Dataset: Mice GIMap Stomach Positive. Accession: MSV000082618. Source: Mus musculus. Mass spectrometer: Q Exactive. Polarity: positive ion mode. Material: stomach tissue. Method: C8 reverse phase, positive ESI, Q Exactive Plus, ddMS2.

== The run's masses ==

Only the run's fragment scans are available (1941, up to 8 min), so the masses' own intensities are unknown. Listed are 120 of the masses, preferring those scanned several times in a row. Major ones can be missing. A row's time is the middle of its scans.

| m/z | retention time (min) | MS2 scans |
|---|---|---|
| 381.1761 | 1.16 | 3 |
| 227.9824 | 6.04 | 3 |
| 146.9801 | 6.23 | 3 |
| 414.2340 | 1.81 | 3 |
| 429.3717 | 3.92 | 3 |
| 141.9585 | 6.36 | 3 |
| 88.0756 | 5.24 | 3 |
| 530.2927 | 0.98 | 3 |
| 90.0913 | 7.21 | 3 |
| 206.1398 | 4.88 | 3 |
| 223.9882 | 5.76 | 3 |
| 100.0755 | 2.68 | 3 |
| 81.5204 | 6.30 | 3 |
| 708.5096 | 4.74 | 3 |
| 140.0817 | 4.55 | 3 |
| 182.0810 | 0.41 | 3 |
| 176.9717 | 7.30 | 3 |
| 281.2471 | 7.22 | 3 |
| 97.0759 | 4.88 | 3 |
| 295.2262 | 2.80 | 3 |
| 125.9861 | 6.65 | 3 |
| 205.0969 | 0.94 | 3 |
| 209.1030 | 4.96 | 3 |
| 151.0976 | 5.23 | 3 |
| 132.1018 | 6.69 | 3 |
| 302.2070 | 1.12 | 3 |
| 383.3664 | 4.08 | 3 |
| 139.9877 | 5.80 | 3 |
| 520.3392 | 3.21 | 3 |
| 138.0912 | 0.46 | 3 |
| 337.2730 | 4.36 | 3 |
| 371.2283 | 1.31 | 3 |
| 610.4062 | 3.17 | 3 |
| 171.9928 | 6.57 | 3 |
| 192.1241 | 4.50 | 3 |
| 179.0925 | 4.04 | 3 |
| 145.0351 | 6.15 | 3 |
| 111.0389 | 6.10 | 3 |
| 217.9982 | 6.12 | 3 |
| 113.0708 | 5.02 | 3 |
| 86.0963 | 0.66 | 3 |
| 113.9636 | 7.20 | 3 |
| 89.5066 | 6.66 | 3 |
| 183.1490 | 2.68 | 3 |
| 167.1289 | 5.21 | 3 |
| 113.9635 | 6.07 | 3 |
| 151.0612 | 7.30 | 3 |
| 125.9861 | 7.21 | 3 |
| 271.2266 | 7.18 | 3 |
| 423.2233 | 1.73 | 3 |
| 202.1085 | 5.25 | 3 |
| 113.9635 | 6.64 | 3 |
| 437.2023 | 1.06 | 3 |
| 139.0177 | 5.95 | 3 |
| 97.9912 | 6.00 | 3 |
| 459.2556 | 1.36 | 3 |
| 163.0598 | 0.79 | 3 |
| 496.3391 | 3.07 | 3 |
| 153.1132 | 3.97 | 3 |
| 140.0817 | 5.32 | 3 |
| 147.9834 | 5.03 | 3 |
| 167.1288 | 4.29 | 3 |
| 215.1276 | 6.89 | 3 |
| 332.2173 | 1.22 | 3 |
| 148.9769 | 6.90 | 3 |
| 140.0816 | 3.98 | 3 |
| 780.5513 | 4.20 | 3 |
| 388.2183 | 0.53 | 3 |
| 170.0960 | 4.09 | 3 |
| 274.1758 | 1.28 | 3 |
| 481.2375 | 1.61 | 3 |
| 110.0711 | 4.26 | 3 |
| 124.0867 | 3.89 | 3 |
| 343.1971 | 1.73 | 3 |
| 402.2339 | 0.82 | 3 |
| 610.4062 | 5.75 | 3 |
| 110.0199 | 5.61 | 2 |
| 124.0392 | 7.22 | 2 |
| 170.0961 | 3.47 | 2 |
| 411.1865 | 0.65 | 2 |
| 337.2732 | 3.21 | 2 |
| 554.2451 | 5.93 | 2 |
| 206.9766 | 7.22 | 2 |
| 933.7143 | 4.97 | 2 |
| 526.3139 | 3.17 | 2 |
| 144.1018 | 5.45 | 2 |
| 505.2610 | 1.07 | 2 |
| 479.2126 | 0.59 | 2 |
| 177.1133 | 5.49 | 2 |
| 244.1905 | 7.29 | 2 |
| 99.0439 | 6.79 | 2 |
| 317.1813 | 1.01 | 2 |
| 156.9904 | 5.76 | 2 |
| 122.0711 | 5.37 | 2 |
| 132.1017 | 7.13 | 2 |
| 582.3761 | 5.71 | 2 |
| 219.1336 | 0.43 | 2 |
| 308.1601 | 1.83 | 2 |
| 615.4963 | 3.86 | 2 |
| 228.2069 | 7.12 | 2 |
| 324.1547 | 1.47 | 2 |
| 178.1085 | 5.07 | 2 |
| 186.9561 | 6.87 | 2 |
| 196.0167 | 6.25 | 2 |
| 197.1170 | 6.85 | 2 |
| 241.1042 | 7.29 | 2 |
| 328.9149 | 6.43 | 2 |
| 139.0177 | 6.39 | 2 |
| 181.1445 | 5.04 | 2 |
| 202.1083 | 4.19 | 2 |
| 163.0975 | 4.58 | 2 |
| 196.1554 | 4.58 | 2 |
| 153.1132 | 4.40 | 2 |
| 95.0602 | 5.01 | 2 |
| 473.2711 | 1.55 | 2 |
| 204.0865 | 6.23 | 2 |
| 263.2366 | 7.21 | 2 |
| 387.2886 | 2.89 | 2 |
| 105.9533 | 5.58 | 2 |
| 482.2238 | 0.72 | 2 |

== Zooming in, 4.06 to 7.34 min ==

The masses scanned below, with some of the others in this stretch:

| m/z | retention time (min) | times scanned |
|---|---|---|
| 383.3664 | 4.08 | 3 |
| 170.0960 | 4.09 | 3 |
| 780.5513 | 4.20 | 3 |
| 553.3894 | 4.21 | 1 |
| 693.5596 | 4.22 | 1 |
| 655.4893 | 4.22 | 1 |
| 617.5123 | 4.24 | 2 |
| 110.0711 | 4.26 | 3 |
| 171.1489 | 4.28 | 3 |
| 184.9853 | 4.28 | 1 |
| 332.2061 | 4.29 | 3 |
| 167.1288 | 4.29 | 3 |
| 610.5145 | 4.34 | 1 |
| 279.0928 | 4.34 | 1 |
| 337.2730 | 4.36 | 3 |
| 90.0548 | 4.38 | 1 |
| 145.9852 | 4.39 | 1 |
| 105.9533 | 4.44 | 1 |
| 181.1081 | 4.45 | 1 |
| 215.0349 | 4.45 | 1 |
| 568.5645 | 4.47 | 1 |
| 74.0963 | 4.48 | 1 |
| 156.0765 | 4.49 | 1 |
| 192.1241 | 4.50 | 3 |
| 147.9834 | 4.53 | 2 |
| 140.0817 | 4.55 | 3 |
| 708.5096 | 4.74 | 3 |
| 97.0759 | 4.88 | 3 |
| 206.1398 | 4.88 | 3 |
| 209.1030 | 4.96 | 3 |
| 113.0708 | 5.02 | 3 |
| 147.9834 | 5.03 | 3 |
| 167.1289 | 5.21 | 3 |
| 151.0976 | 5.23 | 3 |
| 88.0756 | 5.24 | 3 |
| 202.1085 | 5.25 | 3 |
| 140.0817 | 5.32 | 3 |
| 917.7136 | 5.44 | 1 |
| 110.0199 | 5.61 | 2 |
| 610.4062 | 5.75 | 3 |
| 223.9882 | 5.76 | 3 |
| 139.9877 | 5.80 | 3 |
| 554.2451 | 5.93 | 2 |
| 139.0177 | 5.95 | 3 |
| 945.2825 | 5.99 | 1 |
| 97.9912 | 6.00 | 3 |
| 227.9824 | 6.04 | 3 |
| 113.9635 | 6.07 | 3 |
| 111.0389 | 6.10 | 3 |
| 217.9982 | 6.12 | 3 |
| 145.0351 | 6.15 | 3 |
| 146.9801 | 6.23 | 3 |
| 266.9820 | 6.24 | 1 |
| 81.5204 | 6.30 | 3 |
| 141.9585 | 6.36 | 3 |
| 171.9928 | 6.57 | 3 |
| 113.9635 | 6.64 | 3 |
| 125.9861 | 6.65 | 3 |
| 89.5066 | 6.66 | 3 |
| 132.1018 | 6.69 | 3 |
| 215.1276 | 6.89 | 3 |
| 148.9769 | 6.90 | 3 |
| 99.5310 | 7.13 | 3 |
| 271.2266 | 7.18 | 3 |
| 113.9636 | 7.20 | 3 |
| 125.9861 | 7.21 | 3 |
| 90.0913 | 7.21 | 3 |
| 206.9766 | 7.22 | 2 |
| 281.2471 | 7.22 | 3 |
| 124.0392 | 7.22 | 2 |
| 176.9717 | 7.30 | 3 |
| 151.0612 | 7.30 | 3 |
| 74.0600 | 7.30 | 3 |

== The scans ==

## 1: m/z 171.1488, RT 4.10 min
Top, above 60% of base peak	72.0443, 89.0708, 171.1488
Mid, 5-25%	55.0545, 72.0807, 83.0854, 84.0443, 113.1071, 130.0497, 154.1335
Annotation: C9H19N2O+; most likely C9H18N2O as [M+H]+. No structure assigned. (p = 0.87).
Peak formulas, by exact mass: 55.0545 C4H7+ | 72.0443 C3H6NO+ (C6H13N lost) | 72.0807 C4H10N+ (C5H9NO lost) | 83.0854 C6H11+ (C3H8N2O lost) | 84.0443 C4H6NO+ (C5H13N lost) | 89.0708 C3H9N2O+ (C6H10 lost) | 113.1071 C6H13N2+ (C3H6O lost) | 171.1488 C9H19N2O+ (precursor)
Structure candidates for C9H18N2O [M+H]+, most likely first: 3-Cyclohexyl-1,1-dimethylurea, CN(C)C(=O)NC1CCCCC1, p=0.27 | not listed, p=0.73

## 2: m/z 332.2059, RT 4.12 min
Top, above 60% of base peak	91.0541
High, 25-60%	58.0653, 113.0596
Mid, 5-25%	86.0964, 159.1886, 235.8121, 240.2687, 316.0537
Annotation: Candidate ion formulas, none certain: C16H30NO6+, score 0.57. Under C16H30NO6+: fragments: 113.0596 C6H9O2+, 91.0541 C7H7+, 86.0964 C5H12N+, 58.0653 C3H8N+.

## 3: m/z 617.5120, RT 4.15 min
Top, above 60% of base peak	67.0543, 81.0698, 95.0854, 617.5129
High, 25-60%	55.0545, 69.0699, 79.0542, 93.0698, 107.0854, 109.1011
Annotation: Tentative composition C39H69O5+.
Peak formulas, by exact mass: 55.0545 C4H7+ | 67.0543 C5H7+ | 69.0699 C5H9+ | 79.0542 C6H7+ | 81.0698 C6H9+ | 93.0698 C7H9+ | 95.0854 C7H11+ | 107.0854 C8H11+ | 109.1011 C8H13+ | 617.5129 C39H69O5+ (precursor)

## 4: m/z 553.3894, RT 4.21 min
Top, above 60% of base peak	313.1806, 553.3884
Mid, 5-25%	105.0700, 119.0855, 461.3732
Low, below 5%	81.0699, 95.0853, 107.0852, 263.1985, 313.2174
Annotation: Likely CCCCCCCCCCCCOC(=O)CCSCCC(=O)OCCCCCCC(O)CCCCC or a close isomer (C30H58O5S, [M+Na]+). Another ion of the same compound would help confirm this. (p = 0.77).
Peak formulas, by exact mass: 105.0700 C8H9+ | 107.0852 C8H11+ | 119.0855 C9H11+ | 313.1806 C15H30NaO3S+ | 313.2174 C16H34NaO2S+ | 553.3884 C30H58NaO5S+ (precursor)

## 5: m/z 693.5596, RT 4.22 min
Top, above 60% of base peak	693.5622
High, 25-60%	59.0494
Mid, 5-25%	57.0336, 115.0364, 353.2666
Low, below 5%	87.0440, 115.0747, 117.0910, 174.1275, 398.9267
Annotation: By mass alone: 174.1275 C12H16N+, 117.0910 C6H13O2+, 87.0440 C4H7O2+, 59.0494 C3H7O+, 57.0336 C3H5O+.

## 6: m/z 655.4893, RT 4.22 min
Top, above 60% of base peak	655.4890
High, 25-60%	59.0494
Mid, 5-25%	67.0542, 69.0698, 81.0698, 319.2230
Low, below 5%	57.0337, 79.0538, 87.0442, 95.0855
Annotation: By mass alone: 95.0855 C7H11+, 87.0442 C4H7O2+, 81.0698 C6H9+, 79.0538 C6H7+, 69.0698 C5H9+, 67.0542 C5H7+, 59.0494 C3H7O+, 57.0337 C3H5O+. Candidate ion formulas, none certain: C39H68NaO6+, score 0.22.

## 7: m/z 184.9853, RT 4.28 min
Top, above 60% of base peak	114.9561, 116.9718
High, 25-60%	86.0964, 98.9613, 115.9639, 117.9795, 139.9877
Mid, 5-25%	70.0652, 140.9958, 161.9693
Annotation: Likely inorganic or metal-containing ion. (p = 0.80)

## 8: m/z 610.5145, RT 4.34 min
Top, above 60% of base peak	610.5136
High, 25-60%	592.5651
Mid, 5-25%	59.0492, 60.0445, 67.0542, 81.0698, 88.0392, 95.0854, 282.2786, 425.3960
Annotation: C38H69NNaO3+; most likely C38H69NO3 as [M+Na]+. No structure assigned. Another ion of the same compound would help confirm this. (p = 0.80).
Peak formulas, by exact mass: 59.0492 C3H7O+ | 60.0445 C2H6NO+ | 67.0542 C5H7+ | 81.0698 C6H9+ | 88.0392 C3H6NO2+ | 95.0854 C7H11+ | 282.2786 C18H36NO+ | 610.5136 C38H69NNaO3+ (precursor)

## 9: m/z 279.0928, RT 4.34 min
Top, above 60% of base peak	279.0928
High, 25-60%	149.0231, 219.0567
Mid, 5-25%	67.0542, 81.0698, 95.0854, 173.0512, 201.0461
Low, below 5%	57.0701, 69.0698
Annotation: Tentative composition C18H16OP+.

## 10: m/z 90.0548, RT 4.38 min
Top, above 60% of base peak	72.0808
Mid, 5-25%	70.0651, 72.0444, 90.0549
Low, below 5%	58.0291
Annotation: Composition C3H8NO2+; not identified further. Some main peaks are unassigned, so the spectrum may be mixed.

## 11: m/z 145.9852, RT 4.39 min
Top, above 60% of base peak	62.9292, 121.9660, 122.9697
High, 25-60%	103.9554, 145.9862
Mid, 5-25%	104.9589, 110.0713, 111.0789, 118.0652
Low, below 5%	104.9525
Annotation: Likely inorganic or metal-containing ion. (p = 0.80)

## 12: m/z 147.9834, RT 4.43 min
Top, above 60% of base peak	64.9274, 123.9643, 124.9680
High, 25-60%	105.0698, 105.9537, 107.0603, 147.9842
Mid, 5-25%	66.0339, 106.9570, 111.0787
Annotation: Likely inorganic or metal-containing ion. (p = 0.80)

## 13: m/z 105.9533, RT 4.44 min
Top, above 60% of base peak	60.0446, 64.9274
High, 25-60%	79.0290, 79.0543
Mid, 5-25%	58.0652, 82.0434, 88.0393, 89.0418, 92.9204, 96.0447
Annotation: Unassigned.

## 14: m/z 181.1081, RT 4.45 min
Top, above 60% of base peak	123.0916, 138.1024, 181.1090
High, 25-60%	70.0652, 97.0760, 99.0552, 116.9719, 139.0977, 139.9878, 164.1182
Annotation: C8H13N4O+; most likely C8H12N4O as [M+H]+. No structure assigned. (p = 0.81).
Peak formulas, by exact mass: 70.0652 C4H8N+ | 97.0760 C5H9N2+ (C3H4N2O lost) | 99.0552 C4H7N2O+ (C4H6N2 lost) | 123.0916 C7H11N2+ (CH2N2O lost) | 138.1024 C7H12N3+ (HNCO lost) | 139.0977 C6H11N4+ (C2H2O lost) | 181.1090 C8H13N4O+ (precursor)

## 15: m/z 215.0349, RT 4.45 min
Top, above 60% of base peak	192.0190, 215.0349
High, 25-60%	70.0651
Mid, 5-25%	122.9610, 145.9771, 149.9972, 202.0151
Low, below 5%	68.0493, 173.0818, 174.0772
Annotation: Likely iron adduct ion: FeC6H13N3O2+. (p = 0.89)

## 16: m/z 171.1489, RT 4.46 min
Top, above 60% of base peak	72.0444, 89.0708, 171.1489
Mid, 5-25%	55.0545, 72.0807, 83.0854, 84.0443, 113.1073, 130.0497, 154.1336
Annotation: C9H19N2O+; most likely C9H18N2O as [M+H]+. No structure assigned. (p = 0.87).
Peak formulas, by exact mass: 55.0545 C4H7+ | 72.0444 C3H6NO+ (C6H13N lost) | 72.0807 C4H10N+ (C5H9NO lost) | 83.0854 C6H11+ (C3H8N2O lost) | 84.0443 C4H6NO+ (C5H13N lost) | 89.0708 C3H9N2O+ (C6H10 lost) | 113.1073 C6H13N2+ (C3H6O lost) | 171.1489 C9H19N2O+ (precursor)
Structure candidates for C9H18N2O [M+H]+, most likely first: 3-Cyclohexyl-1,1-dimethylurea, CN(C)C(=O)NC1CCCCC1, p=0.27 | not listed, p=0.73

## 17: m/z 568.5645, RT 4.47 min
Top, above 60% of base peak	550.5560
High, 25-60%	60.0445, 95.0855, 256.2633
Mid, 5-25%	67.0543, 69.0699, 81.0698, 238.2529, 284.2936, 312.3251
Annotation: Likely the lipid Cer 36:0;O2 (C36H73NO3, [M+H]+). (p = 0.78).
Peak formulas, by exact mass: 60.0445 C2H6NO+ | 67.0543 C5H7+ | 69.0699 C5H9+ | 81.0698 C6H9+ | 95.0855 C7H11+ | 238.2529 C16H32N+ | 256.2633 C16H34NO+ | 284.2936 C18H38NO+ | 312.3251 C20H42NO+ | 550.5560 C36H72NO2+ (H2O lost)

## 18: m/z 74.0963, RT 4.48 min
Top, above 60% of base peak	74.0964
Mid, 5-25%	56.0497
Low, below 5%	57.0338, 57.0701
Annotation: Tentative composition C4H12N+.

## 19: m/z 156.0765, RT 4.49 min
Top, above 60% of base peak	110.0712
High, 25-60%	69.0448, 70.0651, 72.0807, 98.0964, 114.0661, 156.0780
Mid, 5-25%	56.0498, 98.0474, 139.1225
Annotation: [M+H]+ of C6H9N3O2, probably histidine, NC(Cc1c[nH]cn1)C(=O)O. (p = 0.71).
Peak formulas, by exact mass: 56.0498 C3H6N+ | 69.0448 C3H5N2+ (C3H5NO2 lost) | 70.0651 C4H8N+ (C2H2N2O2 lost) | 72.0807 C4H10N+ (C2N2O2 lost) | 110.0712 C5H8N3+ histidine immonium | 114.0661 C4H8N3O+ (C2H2O lost) | 156.0780 C6H10N3O2+ (precursor)
Structure candidates for C6H9N3O2 [M+H]+, most likely first: histidine, NC(Cc1c[nH]cn1)C(=O)O, p=0.71 | not listed, p=0.29

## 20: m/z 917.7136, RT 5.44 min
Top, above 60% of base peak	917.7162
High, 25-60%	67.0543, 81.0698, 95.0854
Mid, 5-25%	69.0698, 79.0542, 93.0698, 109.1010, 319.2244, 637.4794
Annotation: By mass alone: 109.1010 C8H13+, 95.0854 C7H11+, 93.0698 C7H9+, 81.0698 C6H9+, 79.0542 C6H7+, 69.0698 C5H9+, 67.0543 C5H7+.

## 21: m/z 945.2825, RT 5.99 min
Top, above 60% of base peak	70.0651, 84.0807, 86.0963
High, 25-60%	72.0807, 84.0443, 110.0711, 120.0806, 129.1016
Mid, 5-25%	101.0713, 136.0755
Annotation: By mass alone: 136.0755 C8H10NO+, 129.1016 C6H13N2O+, 120.0806 C8H10N+, 110.0711 C5H8N3+, 101.0713 C4H9N2O+, 86.0963 C5H12N+, 84.0807 C5H10N+, 84.0443 C4H6NO+, 72.0807 C4H10N+, 70.0651 C4H8N+. Possible markers: 136.0755 (tyrosine immonium), 120.0806 (phenylalanine immonium), 110.0711 (histidine immonium).

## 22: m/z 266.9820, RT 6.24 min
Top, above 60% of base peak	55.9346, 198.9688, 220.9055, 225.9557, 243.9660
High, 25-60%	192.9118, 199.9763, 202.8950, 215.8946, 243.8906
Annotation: Likely inorganic or metal-containing ion. (p = 0.80)

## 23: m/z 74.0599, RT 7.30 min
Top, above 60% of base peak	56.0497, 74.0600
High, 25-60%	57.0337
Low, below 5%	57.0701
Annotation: Tentatively Aminoacetone, CC(=O)CN (C3H7NO, [M+H]+). (p = 0.52).
Peak formulas, by exact mass: 56.0497 C3H6N+ (H2O lost) | 57.0337 C3H5O+ (NH3 lost) | 74.0600 C3H8NO+ (precursor)
Structure candidates for C3H7NO [M+H]+, most likely first: Aminoacetone, CC(=O)CN, p=0.52 | not listed, p=0.48

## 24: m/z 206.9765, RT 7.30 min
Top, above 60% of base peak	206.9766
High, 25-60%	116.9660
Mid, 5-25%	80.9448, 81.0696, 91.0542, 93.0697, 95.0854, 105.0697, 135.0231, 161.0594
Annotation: No confident match or formula.

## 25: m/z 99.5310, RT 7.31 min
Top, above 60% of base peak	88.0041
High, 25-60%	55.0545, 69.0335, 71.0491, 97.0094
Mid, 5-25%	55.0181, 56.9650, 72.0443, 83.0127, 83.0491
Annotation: Not annotated.

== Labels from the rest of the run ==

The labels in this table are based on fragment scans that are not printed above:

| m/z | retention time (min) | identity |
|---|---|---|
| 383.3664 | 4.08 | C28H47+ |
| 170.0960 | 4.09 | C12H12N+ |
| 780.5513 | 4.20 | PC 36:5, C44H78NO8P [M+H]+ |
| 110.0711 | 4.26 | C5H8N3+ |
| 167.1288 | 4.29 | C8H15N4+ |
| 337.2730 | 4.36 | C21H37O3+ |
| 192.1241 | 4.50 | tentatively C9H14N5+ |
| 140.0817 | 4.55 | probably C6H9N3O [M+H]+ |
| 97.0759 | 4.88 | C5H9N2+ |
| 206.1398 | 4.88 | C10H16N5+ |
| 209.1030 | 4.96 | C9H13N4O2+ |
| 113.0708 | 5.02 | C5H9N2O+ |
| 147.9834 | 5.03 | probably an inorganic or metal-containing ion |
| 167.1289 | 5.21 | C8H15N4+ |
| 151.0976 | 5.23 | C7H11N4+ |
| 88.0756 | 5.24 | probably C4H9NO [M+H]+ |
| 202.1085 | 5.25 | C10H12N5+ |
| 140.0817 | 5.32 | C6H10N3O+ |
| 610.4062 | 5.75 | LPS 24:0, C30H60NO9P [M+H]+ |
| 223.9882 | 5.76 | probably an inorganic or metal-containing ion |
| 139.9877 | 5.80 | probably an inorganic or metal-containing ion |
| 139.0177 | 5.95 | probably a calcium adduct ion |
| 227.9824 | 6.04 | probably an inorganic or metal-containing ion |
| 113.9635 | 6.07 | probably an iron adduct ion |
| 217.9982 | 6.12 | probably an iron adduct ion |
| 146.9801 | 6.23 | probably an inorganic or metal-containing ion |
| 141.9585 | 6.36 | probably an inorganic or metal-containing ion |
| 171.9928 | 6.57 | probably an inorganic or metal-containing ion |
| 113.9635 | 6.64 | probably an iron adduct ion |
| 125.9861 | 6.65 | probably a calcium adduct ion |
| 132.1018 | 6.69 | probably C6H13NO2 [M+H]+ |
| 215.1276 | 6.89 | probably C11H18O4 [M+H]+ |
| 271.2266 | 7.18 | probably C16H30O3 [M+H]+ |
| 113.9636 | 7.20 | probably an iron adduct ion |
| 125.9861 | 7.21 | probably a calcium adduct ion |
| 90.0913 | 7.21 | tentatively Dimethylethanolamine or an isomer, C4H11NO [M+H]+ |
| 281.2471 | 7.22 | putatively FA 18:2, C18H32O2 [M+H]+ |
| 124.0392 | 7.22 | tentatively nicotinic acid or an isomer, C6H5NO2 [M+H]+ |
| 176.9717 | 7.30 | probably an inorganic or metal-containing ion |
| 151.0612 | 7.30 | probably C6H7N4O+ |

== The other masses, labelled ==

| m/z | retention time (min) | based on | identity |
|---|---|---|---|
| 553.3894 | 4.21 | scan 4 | likely CCCCCCCCCCCCOC(=O)CCSCCC(=O)OCCCCCCC(O)CCCCC or an isomer, C30H58O5S [M+Na]+, usually a lab contaminant |
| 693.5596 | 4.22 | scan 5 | not assigned |
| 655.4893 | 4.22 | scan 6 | not assigned |
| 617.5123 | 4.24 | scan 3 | tentatively C39H69O5+ |
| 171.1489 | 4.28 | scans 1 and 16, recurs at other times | probably C9H18N2O [M+H]+ (perhaps background, or a peak's tail) |
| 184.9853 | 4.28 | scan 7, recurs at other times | probably an inorganic or metal-containing ion (perhaps background, or a peak's tail) |
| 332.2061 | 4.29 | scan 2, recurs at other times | not assigned (perhaps background, or a peak's tail) |
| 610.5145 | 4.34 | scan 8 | probably C38H69NO3 [M+Na]+ |
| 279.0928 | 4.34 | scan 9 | tentatively C18H16OP+ |
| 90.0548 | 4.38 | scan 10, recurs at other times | probably C3H8NO2+ (the spectrum may be mixed) (perhaps background, or a peak's tail) |
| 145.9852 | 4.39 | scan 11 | probably an inorganic or metal-containing ion |
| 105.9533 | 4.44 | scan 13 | not assigned |
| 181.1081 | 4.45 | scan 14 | probably C8H12N4O [M+H]+ |
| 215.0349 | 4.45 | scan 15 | probably an iron adduct ion |
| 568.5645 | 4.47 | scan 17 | likely Cer 36:0;O2, C36H73NO3 [M+H]+ |
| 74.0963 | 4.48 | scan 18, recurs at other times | tentatively C4H12N+ (perhaps background, or a peak's tail) |
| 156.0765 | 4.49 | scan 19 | likely histidine, C6H9N3O2 [M+H]+ |
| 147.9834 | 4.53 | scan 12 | probably an inorganic or metal-containing ion |
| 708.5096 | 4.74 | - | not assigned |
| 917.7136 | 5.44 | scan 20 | not assigned |
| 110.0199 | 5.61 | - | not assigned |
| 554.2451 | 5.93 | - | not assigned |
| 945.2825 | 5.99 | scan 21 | not assigned |
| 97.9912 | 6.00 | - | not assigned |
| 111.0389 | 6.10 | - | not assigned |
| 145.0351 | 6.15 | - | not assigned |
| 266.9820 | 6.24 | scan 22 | probably an inorganic or metal-containing ion |
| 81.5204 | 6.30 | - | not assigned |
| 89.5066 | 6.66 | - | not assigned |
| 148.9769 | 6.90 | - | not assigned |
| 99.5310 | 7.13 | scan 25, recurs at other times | not assigned (perhaps background, or a peak's tail) |
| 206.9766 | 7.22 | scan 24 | not assigned |
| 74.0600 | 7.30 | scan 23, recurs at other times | tentatively Aminoacetone, C3H7NO [M+H]+ (perhaps background, or a peak's tail) |